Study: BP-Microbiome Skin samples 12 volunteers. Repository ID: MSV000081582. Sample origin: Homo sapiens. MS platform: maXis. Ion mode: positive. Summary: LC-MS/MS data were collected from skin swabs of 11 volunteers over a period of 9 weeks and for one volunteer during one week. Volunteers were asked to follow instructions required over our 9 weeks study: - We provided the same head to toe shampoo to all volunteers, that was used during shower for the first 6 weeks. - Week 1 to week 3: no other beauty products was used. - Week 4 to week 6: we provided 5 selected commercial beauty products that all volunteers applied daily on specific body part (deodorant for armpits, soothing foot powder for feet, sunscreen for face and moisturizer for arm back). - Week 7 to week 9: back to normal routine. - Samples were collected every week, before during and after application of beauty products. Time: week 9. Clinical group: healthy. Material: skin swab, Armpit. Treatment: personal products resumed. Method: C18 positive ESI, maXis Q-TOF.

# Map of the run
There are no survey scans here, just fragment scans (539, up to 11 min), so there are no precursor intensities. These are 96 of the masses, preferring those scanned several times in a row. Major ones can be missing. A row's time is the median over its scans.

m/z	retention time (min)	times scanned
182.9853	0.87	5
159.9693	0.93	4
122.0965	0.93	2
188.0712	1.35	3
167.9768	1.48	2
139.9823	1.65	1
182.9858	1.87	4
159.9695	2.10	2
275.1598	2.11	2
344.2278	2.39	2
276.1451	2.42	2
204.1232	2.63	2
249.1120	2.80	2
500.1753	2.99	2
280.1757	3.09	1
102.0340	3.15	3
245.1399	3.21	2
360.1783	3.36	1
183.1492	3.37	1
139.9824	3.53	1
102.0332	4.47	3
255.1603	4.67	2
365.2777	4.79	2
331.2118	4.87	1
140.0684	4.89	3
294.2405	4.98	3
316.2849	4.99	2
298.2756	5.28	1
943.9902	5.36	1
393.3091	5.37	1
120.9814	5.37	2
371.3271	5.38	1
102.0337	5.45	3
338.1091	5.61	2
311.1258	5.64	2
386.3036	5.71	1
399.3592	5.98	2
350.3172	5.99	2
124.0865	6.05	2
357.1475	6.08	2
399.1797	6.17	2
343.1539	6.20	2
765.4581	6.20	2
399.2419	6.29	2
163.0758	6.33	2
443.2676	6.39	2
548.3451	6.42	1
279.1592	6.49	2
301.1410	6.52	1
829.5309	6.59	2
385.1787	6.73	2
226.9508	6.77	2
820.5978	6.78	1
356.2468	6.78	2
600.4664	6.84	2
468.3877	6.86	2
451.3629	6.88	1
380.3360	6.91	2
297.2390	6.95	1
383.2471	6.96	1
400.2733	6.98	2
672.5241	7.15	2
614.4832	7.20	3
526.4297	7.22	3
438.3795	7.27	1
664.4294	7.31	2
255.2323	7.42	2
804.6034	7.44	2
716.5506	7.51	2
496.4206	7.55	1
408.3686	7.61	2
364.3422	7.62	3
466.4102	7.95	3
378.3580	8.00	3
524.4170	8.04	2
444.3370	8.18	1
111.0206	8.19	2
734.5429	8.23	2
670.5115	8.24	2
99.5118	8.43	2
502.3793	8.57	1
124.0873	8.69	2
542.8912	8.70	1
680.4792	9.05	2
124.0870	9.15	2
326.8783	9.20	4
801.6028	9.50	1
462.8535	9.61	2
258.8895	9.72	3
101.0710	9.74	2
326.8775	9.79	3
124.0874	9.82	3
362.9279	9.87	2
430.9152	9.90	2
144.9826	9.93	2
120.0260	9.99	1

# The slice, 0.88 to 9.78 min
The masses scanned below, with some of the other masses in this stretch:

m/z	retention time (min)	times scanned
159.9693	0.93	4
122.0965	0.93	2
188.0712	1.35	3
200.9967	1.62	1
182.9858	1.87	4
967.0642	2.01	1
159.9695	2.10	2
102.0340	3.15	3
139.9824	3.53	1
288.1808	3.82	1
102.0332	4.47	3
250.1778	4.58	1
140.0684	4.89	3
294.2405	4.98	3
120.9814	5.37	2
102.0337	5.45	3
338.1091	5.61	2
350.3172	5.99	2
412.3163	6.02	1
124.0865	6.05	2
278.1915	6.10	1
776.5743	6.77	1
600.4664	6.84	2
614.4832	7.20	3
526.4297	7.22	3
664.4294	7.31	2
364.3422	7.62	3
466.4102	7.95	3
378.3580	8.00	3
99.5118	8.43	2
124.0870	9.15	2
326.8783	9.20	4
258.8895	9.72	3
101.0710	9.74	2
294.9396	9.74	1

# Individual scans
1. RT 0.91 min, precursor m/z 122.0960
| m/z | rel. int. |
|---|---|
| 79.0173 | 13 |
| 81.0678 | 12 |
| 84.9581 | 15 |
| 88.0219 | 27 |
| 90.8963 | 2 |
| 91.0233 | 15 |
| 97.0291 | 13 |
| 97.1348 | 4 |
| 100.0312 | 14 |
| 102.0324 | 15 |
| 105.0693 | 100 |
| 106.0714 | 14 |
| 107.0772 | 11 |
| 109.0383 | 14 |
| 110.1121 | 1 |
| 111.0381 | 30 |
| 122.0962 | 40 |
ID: Composition C8H12N+; not identified further. Some main peaks are unassigned, so the spectrum may be mixed.

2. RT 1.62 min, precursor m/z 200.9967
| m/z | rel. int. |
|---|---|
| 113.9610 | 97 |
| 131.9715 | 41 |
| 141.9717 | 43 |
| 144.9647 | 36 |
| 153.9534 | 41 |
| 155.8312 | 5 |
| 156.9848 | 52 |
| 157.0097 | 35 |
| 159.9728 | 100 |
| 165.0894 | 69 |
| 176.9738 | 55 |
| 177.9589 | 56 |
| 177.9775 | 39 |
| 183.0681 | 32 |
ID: Tentative composition C6H5N2O4S+. Another ion of the same compound would help confirm this. Some main peaks are unassigned, so the spectrum may be mixed.

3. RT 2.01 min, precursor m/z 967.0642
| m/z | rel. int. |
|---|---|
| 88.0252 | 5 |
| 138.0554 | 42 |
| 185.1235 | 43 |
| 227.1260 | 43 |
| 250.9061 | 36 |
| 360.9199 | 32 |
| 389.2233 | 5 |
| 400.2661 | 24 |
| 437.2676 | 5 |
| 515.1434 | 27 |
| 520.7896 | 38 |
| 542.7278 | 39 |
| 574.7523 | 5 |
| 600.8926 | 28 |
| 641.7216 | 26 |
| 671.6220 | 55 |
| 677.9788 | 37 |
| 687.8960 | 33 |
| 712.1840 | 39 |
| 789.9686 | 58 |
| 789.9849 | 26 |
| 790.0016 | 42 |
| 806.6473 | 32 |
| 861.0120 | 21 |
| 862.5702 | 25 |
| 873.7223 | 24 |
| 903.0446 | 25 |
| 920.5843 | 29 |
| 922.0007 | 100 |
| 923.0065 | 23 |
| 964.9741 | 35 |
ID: Precursor loses C2H7N to 922.0007, CH2O2 + H2O to 903.0446.

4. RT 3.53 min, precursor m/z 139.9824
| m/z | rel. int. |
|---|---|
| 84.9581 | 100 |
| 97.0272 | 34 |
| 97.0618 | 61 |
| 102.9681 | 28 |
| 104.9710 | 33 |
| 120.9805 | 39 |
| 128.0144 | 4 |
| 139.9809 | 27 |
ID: Likely inorganic or metal-containing ion. A better scan would help confirm this.

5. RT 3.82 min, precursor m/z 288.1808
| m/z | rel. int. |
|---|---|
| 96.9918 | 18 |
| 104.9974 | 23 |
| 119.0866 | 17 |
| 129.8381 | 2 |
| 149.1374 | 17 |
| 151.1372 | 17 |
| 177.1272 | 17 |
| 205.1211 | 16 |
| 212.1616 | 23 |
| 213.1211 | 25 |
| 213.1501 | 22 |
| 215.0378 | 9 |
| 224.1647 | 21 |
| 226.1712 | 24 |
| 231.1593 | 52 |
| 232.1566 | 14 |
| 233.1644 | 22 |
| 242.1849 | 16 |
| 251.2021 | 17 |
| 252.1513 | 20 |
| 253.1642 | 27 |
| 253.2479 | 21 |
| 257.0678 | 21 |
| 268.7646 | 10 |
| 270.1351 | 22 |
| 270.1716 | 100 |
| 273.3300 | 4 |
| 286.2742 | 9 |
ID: Tentative composition C14H26NO5+. A better scan would help confirm this.

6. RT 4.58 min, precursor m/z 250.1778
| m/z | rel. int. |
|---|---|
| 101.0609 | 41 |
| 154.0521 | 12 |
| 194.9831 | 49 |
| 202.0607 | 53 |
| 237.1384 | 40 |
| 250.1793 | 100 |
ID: Tentative composition C13H25NNaO2+. Another ion of the same compound would help confirm this.

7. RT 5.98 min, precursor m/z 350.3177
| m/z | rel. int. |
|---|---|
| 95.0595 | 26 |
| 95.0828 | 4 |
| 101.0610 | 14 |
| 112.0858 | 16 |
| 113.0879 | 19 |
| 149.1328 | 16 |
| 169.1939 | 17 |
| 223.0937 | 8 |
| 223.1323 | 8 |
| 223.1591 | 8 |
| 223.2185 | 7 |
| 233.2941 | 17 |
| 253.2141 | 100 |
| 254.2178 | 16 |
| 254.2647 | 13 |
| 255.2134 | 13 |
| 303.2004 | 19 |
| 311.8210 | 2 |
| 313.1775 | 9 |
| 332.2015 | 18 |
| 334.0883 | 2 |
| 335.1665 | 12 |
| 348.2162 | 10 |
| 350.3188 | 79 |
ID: Composition C21H40N3O+; not identified further. A better scan would help confirm this.
Fragment ions: 350.3188 C21H40N3O+ (precursor); 223.2185 C14H27N2+ (loss of C7H13NO); 169.1939 C12H25+ (loss of C9H15N3O); 149.1328 C11H17+; 112.0858 C5H10N3+; 95.0595 C5H7N2+
Candidates for C21H39N3O [M+H]+, with the chance of each: histamine-C16:0, CCCCCCCCCCCCCCCC(=O)NCCc1ncc[nH]1, p=0.22; none of these, p=0.78

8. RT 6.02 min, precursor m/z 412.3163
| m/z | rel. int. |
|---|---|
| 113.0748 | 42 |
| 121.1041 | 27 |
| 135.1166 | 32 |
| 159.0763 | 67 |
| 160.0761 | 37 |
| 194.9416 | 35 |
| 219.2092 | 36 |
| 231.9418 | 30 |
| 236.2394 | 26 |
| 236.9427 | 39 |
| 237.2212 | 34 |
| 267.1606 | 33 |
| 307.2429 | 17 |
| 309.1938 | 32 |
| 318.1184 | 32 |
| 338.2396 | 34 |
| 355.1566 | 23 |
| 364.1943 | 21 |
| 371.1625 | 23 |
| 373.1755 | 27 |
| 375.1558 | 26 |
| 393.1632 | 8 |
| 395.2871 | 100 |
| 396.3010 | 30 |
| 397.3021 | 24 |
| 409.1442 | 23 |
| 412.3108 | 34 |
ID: Tentative composition C22H42N3O4+.

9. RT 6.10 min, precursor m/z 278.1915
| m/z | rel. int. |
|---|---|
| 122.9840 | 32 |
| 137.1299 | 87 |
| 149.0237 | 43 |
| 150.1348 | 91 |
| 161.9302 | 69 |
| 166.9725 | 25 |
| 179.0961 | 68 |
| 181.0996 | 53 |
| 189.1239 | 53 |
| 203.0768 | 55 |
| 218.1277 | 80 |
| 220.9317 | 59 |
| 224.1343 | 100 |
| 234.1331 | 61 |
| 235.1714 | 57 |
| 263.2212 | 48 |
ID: Tentative composition C20H24N+. A better scan would help confirm this. Some main peaks are unassigned, so the spectrum may be mixed.

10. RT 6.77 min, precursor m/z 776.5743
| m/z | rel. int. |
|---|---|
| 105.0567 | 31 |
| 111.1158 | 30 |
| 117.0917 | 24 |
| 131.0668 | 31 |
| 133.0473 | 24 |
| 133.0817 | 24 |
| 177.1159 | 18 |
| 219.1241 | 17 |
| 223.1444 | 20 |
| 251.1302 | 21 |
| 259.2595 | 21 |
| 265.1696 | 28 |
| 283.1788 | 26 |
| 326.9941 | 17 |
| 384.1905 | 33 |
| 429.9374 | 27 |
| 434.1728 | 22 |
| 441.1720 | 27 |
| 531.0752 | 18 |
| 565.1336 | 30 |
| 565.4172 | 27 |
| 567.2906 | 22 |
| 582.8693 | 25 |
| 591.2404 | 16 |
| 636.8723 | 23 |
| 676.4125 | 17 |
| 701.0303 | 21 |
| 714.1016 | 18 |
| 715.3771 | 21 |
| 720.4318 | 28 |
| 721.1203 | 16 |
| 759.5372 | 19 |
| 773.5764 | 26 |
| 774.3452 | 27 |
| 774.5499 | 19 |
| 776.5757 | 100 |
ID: Tentative composition C38H82NO14+. A better scan would help confirm this. Some main peaks are unassigned, so the spectrum may be mixed.

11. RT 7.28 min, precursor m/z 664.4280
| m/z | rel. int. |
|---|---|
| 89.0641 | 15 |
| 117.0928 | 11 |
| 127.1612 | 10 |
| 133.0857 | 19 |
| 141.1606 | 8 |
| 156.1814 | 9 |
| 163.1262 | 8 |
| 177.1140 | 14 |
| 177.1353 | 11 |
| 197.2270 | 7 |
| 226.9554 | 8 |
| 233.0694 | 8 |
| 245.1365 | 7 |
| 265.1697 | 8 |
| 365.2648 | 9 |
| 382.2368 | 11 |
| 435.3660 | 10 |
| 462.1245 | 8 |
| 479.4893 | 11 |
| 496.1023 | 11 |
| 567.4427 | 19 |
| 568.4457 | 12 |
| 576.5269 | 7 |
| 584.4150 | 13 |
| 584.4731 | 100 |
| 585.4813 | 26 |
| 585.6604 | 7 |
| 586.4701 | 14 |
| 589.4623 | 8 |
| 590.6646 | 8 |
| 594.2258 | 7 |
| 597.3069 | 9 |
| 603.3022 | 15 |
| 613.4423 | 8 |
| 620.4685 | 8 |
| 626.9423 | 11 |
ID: Tentative composition C30H66NO12S+. The call may need more than this one scan.

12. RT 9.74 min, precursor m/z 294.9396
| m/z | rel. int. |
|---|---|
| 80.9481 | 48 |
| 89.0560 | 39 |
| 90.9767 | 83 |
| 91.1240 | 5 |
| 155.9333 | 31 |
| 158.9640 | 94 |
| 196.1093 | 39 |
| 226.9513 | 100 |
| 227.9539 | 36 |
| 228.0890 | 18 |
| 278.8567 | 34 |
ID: Likely salt cluster ion.

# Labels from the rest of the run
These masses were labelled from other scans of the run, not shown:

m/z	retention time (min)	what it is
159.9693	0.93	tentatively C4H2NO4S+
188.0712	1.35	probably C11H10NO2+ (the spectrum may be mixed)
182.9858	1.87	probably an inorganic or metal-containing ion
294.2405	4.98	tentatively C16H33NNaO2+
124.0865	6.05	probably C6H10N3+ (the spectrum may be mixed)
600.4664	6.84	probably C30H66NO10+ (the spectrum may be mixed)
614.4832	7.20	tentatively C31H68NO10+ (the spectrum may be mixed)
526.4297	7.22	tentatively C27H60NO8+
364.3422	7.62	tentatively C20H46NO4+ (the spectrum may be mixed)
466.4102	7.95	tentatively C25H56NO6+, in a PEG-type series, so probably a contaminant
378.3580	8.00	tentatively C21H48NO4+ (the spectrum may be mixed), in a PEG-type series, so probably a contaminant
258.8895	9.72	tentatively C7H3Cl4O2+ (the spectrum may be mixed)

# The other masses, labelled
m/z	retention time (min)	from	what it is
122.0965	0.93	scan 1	probably C8H12N+ (the spectrum may be mixed)
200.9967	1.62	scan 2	tentatively C6H5N2O4S+ (the spectrum may be mixed)
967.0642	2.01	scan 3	not assigned
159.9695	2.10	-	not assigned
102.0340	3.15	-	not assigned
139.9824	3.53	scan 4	probably an inorganic or metal-containing ion
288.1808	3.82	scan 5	tentatively C14H26NO5+
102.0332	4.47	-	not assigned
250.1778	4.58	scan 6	tentatively C13H25NNaO2+
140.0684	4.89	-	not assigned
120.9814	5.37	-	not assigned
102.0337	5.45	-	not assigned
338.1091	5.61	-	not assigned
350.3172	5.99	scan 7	probably C21H40N3O+
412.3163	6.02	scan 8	tentatively C22H42N3O4+
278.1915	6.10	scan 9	tentatively C20H24N+ (the spectrum may be mixed)
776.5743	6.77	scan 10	tentatively C38H82NO14+ (the spectrum may be mixed)
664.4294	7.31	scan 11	tentatively C30H66NO12S+
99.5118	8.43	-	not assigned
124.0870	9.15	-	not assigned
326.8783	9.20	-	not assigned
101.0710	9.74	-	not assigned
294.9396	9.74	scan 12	probably a salt cluster ion